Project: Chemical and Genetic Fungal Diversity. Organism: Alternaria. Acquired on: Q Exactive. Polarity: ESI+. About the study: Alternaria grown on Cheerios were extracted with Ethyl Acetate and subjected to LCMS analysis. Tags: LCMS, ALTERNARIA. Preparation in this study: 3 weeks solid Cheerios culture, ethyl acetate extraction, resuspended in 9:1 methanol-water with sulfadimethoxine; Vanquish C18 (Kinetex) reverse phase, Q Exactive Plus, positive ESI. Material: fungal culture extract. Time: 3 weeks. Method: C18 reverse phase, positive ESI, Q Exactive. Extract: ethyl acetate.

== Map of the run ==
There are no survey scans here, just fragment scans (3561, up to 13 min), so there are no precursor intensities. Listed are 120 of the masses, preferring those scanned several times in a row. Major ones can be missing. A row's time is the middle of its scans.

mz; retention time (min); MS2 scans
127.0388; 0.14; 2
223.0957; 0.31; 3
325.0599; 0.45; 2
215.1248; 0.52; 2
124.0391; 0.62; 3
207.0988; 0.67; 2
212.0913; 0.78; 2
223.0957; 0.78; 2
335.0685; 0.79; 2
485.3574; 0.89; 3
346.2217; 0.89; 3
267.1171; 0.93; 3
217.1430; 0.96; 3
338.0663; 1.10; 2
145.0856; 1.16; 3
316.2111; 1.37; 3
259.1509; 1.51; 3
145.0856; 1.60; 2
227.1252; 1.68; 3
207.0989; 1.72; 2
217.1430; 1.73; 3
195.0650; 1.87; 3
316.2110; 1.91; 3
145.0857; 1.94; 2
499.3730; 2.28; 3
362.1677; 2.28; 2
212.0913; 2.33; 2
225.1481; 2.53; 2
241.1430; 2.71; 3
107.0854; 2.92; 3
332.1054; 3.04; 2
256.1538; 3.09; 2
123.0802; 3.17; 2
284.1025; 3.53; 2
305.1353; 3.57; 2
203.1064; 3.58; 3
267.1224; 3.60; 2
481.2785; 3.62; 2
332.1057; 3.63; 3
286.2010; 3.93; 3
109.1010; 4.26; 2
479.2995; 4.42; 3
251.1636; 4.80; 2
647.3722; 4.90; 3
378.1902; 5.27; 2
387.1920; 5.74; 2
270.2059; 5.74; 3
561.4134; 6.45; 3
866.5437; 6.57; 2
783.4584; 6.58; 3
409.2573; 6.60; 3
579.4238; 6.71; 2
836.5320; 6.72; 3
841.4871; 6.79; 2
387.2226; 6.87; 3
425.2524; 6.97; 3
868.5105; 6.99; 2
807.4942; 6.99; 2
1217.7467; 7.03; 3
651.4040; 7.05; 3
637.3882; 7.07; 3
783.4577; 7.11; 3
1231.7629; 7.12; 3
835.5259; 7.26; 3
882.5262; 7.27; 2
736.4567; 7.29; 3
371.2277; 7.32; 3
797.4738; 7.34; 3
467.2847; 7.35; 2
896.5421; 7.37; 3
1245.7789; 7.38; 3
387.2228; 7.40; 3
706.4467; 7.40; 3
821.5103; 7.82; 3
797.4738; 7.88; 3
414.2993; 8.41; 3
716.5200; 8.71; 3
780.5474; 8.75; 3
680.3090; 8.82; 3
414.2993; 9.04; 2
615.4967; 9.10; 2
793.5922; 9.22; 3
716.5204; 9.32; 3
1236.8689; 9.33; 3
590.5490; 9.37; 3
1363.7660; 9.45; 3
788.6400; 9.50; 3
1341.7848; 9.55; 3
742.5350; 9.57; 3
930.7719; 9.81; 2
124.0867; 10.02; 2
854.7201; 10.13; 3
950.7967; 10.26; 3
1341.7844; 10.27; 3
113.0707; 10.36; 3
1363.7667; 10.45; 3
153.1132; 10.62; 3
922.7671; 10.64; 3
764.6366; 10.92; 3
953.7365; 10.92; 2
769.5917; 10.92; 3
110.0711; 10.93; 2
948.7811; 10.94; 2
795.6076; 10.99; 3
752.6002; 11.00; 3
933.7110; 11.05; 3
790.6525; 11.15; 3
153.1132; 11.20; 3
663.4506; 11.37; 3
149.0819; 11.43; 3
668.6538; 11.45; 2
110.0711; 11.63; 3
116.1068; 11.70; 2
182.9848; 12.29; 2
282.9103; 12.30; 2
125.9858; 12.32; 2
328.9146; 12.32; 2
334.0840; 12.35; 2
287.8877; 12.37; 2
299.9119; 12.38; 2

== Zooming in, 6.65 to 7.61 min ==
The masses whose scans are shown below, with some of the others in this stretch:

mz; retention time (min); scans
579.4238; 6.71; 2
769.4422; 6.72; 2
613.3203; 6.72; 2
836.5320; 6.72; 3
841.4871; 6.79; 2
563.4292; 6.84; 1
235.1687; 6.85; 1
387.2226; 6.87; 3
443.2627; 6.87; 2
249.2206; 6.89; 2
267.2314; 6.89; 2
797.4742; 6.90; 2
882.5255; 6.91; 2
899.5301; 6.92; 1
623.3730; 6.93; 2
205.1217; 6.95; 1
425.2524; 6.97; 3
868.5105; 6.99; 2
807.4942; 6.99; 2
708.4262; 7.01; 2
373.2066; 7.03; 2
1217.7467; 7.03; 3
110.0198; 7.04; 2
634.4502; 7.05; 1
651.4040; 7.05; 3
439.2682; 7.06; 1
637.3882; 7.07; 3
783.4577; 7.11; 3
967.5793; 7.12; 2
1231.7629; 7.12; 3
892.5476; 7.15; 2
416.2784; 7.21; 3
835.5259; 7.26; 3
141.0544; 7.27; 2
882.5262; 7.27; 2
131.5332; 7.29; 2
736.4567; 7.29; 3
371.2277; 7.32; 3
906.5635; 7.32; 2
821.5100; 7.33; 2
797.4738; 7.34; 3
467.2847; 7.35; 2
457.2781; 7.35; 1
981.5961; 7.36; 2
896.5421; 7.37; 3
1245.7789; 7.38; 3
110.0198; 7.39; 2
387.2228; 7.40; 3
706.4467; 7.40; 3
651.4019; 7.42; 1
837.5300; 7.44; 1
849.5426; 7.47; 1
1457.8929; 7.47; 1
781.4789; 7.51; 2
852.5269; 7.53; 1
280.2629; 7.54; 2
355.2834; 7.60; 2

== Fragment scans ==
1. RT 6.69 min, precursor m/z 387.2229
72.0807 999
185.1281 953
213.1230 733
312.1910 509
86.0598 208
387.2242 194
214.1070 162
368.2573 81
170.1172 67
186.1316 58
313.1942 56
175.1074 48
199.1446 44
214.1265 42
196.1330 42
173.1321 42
Likely formula C17H30N4O6 ([M+H]+, ion C17H31N4O6+). A better scan would help confirm this.
Annotated peaks: 387.2242 precursor; 312.1910 C15H26N3O4+ (C2H5NO2 lost); 214.1070 C10H16NO4+; 213.1230 C10H17N2O3+; 199.1446 C10H19N2O2+; 196.1330 C11H18NO2+; 185.1281 C9H17N2O2+; 175.1074 C7H15N2O3+; 173.1321 C13H17+; 170.1172 C9H16NO2+; 86.0598 C4H8NO+; 72.0807 C4H10N+
Ranked candidates for C17H30N4O6 [M+H]+: CC(C)C(NC(=O)C1CC(O)CN1)C(=O)NC(C(=O)NCC(=O)O)C(C)C (in silico) (16%); not listed (84%)

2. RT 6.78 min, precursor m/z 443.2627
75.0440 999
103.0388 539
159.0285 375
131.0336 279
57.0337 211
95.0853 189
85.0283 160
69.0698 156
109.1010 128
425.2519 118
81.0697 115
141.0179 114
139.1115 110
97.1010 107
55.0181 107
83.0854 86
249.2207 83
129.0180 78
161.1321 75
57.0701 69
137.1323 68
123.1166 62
Best ion formula, uncertain: C23H39O8+.
Annotated peaks: 425.2519 C23H37O7+ (H2O lost); 249.2207 C17H29O+; 161.1321 C12H17+; 159.0285 C6H7O5+; 141.0179 C6H5O4+; 139.1115 C9H15O+; 137.1323 C10H17+; 131.0336 C5H7O4+; 129.0180 C5H5O4+; 123.1166 C9H15+; 109.1010 C8H13+; 103.0388 C4H7O3+; 97.1010 C7H13+; 95.0853 C7H11+; 85.0283 C4H5O2+; 83.0854 C6H11+; 81.0697 C6H9+; 75.0440 C3H7O2+; 69.0698 C5H9+; 57.0701 C4H9+; 57.0337 C3H5O+; 55.0181 C3H3O+

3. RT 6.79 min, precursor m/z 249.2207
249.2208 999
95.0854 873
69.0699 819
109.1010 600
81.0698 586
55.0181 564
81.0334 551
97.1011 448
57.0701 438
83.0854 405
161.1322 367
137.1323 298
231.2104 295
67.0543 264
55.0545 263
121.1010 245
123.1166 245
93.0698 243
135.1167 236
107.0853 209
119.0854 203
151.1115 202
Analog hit: FA 18:1 | [M+H-H2O]+ | delta -16.0313 | -CH4. Ion formula C17H29O+. The link is tentative.
Annotated peaks: 249.2208 precursor; 231.2104 C17H27+ (H2O lost); 161.1322 C12H17+ (C5H12O lost); 137.1323 C10H17+; 135.1167 C10H15+; 123.1166 C9H15+; 119.0854 C9H11+; 109.1010 C8H13+; 107.0853 C8H11+; 97.1011 C7H13+; 95.0854 C7H11+; 93.0698 C7H9+; 83.0854 C6H11+; 81.0698 C6H9+; 81.0334 C5H5O+; 69.0699 C5H9+; 67.0543 C5H7+; 57.0701 C4H9+; 55.0545 C4H7+; 55.0181 C3H3O+

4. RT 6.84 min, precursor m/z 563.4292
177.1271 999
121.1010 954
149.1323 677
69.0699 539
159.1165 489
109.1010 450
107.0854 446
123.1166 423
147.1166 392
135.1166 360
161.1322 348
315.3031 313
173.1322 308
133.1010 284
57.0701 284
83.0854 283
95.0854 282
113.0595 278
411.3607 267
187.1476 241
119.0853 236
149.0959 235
Best ion formula, uncertain: C34H59O6+.
Annotated peaks: 411.3607 C29H47O+; 315.3031 C23H39+; 187.1476 C14H19+; 177.1271 C12H17O+; 173.1322 C13H17+; 161.1322 C12H17+; 159.1165 C12H15+; 149.1323 C11H17+; 149.0959 C10H13O+; 147.1166 C11H15+; 135.1166 C10H15+; 133.1010 C10H13+; 123.1166 C9H15+; 119.0853 C9H11+; 113.0595 C6H9O2+; 109.1010 C8H13+; 107.0854 C8H11+; 95.0854 C7H11+; 83.0854 C6H11+; 69.0699 C5H9+; 57.0701 C4H9+

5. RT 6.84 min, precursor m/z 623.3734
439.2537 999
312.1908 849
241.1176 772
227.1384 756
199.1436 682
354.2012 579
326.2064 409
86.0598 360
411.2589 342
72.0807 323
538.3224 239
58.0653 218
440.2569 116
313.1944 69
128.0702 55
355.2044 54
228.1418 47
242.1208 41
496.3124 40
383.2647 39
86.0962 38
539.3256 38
The ion at 312.1908 would be the monomer if this is a proton-bound dimer. Low-mass fragments fit 128.0702 C6H10NO2+, 86.0598 C4H8NO+, 72.0807 C4H10N+, 58.0653 C3H8N+. Formula: undetermined. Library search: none.

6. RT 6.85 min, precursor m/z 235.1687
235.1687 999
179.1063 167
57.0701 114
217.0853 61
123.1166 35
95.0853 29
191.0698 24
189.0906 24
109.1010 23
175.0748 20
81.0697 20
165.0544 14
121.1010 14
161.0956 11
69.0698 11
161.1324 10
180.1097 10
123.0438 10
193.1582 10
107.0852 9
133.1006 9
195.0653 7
Likely formula C15H22O2 ([M+H]+, ion C15H23O2+).
Annotated peaks: 235.1687 precursor; 193.1582 C13H21O+ (C2H2O lost); 179.1063 C11H15O2+ (C4H8 lost); 161.1324 C12H17+ (C3H6O2 lost); 161.0956 C11H13O+ (C4H10O lost); 133.1006 C10H13+; 123.1166 C9H15+; 123.0438 C7H7O2+; 109.1010 C8H13+; 107.0852 C8H11+; 95.0853 C7H11+; 81.0697 C6H9+; 69.0698 C5H9+; 57.0701 C4H9+
Ranked candidates for C15H22O2 [M+H]+: 3,5-Ditert-butyl-4-hydroxybenzaldehyde, CC(C)(C)c1cc(C=O)cc(C(C)(C)C)c1O (37%); 3,5-Di-tert-butylsalicylaldehyde, CC(C)(C)c1cc(C=O)c(O)c(C(C)(C)C)c1 (19%); 3,5-Di-tert-butylbenzoic acid, CC(C)(C)c1cc(C(=O)O)cc(C(C)(C)C)c1 (4%); not listed (40%)

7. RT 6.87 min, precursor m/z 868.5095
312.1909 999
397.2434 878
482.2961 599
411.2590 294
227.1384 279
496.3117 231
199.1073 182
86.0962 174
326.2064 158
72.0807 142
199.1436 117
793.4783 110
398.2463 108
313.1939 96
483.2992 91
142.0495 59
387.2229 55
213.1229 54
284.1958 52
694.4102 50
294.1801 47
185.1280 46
Mass differences fit C2H5NO2 to 793.4783. Low-mass fragments fit 142.0495 C6H8NO3+, 86.0962 C5H12N+, 72.0807 C4H10N+. Often a marker: 86.0962 (leucine or isoleucine immonium); isomers are possible. Formula: undetermined. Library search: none.

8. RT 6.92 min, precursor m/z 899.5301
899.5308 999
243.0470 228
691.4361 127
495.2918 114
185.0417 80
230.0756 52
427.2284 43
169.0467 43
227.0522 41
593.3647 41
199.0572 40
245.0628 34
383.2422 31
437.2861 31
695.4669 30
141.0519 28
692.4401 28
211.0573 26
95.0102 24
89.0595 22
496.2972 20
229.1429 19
Low-mass fragments fit 89.0595 C4H9O2+. Formula: undetermined. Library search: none.

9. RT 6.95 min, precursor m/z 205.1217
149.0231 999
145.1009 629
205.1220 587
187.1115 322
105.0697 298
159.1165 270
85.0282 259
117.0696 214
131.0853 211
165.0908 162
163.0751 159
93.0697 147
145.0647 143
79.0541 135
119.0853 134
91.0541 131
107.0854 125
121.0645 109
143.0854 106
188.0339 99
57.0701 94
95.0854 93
Composition C13H17O2+; not identified further.
Annotated peaks: 205.1220 precursor; 187.1115 C13H15O+ (H2O lost); 165.0908 C10H13O2+ (C3H4 lost); 163.0751 C10H11O2+ (C3H6 lost); 159.1165 C12H15+ (CH2O2 lost); 145.1009 C11H13+ (C2H4O2 lost); 145.0647 C10H9O+ (C3H8O lost); 143.0854 C11H11+ (C2H6O2 lost); 131.0853 C10H11+ (C3H6O2 lost); 121.0645 C8H9O+ (C5H8O lost); 119.0853 C9H11+ (C4H6O2 lost); 117.0696 C9H9+ (C4H8O2 lost); 107.0854 C8H11+ (C5H6O2 lost); 105.0697 C8H9+; 95.0854 C7H11+; 93.0697 C7H9+; 91.0541 C7H7+; 85.0282 C4H5O2+; 79.0541 C6H7+; 57.0701 C4H9+

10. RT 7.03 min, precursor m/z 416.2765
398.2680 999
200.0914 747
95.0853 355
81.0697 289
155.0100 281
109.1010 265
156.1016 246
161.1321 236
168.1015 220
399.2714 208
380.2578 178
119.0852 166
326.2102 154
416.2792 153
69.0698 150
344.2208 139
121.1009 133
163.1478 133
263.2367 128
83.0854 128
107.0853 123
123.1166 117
Likely formula C25H37NO4 ([M+H]+, ion C25H38NO4+).
Annotated peaks: 416.2792 precursor; 398.2680 C25H36NO3+ (H2O lost); 380.2578 C25H34NO2+ (2 H2O lost); 344.2208 C21H30NO3+ (C4H8O lost); 326.2102 C21H28NO2+ (C4H10O2 lost); 263.2367 C18H31O+; 200.0914 C9H14NO4+; 168.1015 C9H14NO2+; 163.1478 C12H19+; 161.1321 C12H17+; 156.1016 C8H14NO2+; 123.1166 C9H15+; 119.0852 C9H11+; 109.1010 C8H13+; 107.0853 C8H11+; 95.0853 C7H11+; 83.0854 C6H11+; 81.0697 C6H9+; 69.0698 C5H9+
Ranked candidates for C25H37NO4 [M+H]+: CC1CC(C)C2C(C=CC(C3(C)OC3C)C2C(=O)C2=C(O)C(C(C)C)N(C)C2=O)C1 (17%); not listed (83%)

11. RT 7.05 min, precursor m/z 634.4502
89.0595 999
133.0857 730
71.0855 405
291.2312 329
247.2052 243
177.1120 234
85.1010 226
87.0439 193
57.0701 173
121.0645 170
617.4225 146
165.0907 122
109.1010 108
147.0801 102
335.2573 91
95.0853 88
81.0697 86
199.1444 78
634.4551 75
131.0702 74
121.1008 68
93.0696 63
Level 2: Nonoxynol-9 | C33H60O10 | [M+NH4]+ | CCCCCCCCCc1ccc(OCCOCCOCCOCCOCCOCCOCCOCCOCCO)cc1 Isomers are not excluded. Class: Benzenoids / Phenol ethers.
Annotated peaks: 634.4551 precursor; 335.2573 C21H35O3+; 291.2312 C19H31O2+; 247.2052 C17H27O+; 177.1120 C8H17O4+; 165.0907 C10H13O2+; 147.0801 C10H11O+; 133.0857 C6H13O3+; 131.0702 C6H11O3+; 121.0645 C8H9O+; 93.0696 C7H9+; 89.0595 C4H9O2+; 87.0439 C4H7O2+; 85.1010 C6H13+; 71.0855 C5H11+; 57.0701 C4H9+

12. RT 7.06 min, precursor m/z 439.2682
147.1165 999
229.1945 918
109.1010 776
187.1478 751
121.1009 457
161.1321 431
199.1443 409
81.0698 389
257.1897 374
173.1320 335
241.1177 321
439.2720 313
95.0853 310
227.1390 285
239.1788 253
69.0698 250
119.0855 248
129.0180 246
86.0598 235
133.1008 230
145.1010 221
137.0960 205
Likely formula C24H38O7 ([M+H]+, ion C24H39O7+).
Annotated peaks: 439.2720 precursor; 257.1897 C18H25O+; 239.1788 C18H23+; 229.1945 C17H25+; 187.1478 C14H19+; 173.1320 C13H17+; 161.1321 C12H17+; 147.1165 C11H15+; 145.1010 C11H13+; 137.0960 C9H13O+; 133.1008 C10H13+; 129.0180 C5H5O4+; 119.0855 C9H11+; 109.1010 C8H13+; 95.0853 C7H11+; 81.0698 C6H9+; 69.0698 C5H9+

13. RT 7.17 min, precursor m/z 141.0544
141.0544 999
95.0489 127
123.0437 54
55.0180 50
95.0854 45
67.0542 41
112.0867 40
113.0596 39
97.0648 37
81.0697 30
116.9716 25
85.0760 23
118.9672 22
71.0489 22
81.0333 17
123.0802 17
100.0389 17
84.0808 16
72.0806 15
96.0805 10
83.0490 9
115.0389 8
Mass differences fit H2O to 123.0437, CO to 113.0596, CH2O2 to 95.0489, C2H2O3 to 67.0542. Low-mass fragments fit 123.0437 C7H7O2+, 115.0389 C5H7O3+, 113.0596 C6H9O2+, 100.0389 C4H6NO2+, 97.0648 C6H9O+, 95.0489 C6H7O+, 83.0490 C5H7O+, 81.0697 C6H9+, 81.0333 C5H5O+, 71.0489 C4H7O+, 67.0542 C5H7+, 55.0180 C3H3O+. Formula: undetermined. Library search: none.

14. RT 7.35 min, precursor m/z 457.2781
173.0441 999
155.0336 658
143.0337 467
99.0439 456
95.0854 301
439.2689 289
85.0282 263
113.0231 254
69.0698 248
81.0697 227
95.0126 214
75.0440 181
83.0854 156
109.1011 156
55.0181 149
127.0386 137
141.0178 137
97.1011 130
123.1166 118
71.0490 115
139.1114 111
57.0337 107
Mass differences fit H2O to 439.2689. Low-mass fragments fit 173.0441 C7H9O5+, 155.0336 C7H7O4+, 143.0337 C6H7O4+, 141.0178 C6H5O4+, 139.1114 C9H15O+, 127.0386 C6H7O3+, 123.1166 C9H15+, 113.0231 C5H5O3+, 109.1011 C8H13+, 99.0439 C5H7O2+, 97.1011 C7H13+, 95.0854 C7H11+, 95.0126 C5H3O2+, 85.0282 C4H5O2+, 83.0854 C6H11+, 81.0697 C6H9+, 75.0440 C3H7O2+, 71.0490 C4H7O+, 69.0698 C5H9+, 57.0337 C3H5O+, 55.0181 C3H3O+. Formula: undetermined. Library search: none.

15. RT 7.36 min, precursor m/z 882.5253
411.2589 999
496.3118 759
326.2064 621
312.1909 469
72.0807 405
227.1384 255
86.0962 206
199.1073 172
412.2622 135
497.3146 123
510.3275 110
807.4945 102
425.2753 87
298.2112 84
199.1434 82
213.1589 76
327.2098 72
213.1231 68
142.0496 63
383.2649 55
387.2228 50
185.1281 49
Mass differences fit C2H5NO2 to 807.4945. Low-mass fragments fit 142.0496 C6H8NO3+, 86.0962 C5H12N+, 72.0807 C4H10N+. Often a marker: 86.0962 (leucine or isoleucine immonium); isomers are possible. Formula: undetermined. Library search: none.

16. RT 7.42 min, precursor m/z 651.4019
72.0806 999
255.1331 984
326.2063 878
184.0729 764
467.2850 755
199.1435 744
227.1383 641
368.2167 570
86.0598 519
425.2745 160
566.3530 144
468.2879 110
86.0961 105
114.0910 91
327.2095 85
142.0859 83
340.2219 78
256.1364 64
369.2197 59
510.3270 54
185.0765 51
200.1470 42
The ion at 326.2063 would be the monomer if this is a proton-bound dimer. Low-mass fragments fit 142.0859 C7H12NO2+, 114.0910 C6H12NO+, 86.0961 C5H12N+, 86.0598 C4H8NO+, 72.0806 C4H10N+. Formula: undetermined. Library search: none.

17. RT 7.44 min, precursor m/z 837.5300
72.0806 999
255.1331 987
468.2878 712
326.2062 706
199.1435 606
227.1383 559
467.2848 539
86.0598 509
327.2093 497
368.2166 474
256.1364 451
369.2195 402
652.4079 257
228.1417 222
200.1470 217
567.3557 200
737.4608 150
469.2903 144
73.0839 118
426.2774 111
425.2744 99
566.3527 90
Low-mass fragments fit 86.0598 C4H8NO+, 72.0806 C4H10N+. Formula: undetermined. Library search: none.

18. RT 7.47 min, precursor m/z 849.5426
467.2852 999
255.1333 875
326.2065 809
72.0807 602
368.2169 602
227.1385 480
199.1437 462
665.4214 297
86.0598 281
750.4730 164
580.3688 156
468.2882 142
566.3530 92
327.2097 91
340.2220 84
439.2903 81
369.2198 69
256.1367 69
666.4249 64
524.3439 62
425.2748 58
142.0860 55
Low-mass fragments fit 142.0860 C7H12NO2+, 86.0598 C4H8NO+, 72.0807 C4H10N+. Formula: undetermined. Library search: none.

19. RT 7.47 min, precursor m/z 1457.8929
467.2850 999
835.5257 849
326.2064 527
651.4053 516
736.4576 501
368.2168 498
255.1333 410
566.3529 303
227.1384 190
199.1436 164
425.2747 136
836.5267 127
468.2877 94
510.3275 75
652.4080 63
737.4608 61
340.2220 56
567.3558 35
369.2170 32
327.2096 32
Likely formula C71H129N3O27 ([M+H]+, ion C71H130N3O27+). The selected precursor is its M+1 isotope peak.

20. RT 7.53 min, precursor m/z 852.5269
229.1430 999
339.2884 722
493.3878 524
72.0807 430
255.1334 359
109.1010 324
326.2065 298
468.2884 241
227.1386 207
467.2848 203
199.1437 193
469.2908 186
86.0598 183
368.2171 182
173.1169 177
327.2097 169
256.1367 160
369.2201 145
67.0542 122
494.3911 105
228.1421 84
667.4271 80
Low-mass fragments fit 173.1169 C9H17O3+, 109.1010 C8H13+, 86.0598 C4H8NO+, 72.0807 C4H10N+, 67.0542 C5H7+. Formula: undetermined. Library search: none.

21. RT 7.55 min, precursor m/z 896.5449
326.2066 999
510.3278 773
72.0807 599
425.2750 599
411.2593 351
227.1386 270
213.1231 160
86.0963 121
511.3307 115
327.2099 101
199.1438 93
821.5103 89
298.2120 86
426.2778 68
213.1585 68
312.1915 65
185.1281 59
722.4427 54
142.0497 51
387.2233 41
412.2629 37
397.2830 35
Low-mass fragments fit 142.0497 C6H8NO3+, 86.0963 C5H12N+, 72.0807 C4H10N+. Formula: undetermined. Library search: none.

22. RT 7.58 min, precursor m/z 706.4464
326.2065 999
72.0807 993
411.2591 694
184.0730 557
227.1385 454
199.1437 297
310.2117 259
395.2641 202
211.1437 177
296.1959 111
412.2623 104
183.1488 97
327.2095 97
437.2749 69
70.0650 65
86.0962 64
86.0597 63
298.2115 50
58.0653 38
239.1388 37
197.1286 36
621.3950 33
Low-mass fragments fit 86.0962 C5H12N+, 86.0597 C4H8NO+, 72.0807 C4H10N+, 70.0650 C4H8N+. Formula candidates: C34H64N3O12+, score 0.08. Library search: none.

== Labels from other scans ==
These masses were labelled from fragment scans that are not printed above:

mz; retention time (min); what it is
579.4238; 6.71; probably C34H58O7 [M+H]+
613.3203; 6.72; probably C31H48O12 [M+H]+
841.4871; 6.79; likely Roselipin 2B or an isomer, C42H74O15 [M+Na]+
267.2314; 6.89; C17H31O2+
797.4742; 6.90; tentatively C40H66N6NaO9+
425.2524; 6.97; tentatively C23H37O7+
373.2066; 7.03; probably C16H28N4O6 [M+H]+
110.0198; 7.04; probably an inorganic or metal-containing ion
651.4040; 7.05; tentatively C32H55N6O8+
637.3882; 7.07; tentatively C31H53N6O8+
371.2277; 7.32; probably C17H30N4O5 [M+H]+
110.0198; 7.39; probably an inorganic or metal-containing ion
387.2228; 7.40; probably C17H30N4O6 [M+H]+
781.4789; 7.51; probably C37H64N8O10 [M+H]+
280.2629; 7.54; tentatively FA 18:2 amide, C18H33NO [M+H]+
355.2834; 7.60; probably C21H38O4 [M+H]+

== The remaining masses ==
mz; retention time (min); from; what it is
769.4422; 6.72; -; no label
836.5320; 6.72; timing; probably [M+NH4]+ of the molecule that gives 841.4871 (likely Roselipin 2B or an isomer)
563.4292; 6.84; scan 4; tentatively C34H59O6+
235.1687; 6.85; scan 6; probably C15H22O2 [M+H]+
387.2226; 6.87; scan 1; probably C17H30N4O6 [M+H]+
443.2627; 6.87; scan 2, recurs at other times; tentatively C23H39O8+ (perhaps background, or a peak's tail)
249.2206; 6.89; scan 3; C17H29O+
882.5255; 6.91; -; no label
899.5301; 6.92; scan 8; no label
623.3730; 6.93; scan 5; no label
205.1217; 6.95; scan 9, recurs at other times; C13H17O2+ (perhaps background, or a peak's tail)
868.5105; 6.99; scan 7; no label
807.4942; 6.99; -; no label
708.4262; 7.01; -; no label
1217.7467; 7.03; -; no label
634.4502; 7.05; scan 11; putatively Nonoxynol-9, C33H60O10 [M+NH4]+, usually a lab contaminant
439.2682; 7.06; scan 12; probably C24H38O7 [M+H]+
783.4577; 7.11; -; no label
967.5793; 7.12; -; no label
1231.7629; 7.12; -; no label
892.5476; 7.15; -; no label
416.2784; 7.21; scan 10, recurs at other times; probably C25H37NO4 [M+H]+ (perhaps background, or a peak's tail)
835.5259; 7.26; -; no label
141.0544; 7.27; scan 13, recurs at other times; no label (perhaps background, or a peak's tail)
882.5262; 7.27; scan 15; no label
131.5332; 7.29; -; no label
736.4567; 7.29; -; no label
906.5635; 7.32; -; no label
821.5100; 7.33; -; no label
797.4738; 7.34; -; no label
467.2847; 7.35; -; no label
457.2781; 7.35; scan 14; no label
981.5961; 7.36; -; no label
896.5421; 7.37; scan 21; no label
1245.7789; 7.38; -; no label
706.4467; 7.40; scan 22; no label
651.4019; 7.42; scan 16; no label
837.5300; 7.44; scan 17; no label
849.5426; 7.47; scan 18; no label
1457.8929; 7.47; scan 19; perhaps an isotope peak of C71H130N3O27+
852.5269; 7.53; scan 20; no label

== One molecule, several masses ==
- At 6.79 min, 2 masses probably come from one molecule, likely Roselipin 2B or an isomer (C42H74O15): 841.4871 [M+Na]+ and 836.5320 [M+NH4]+.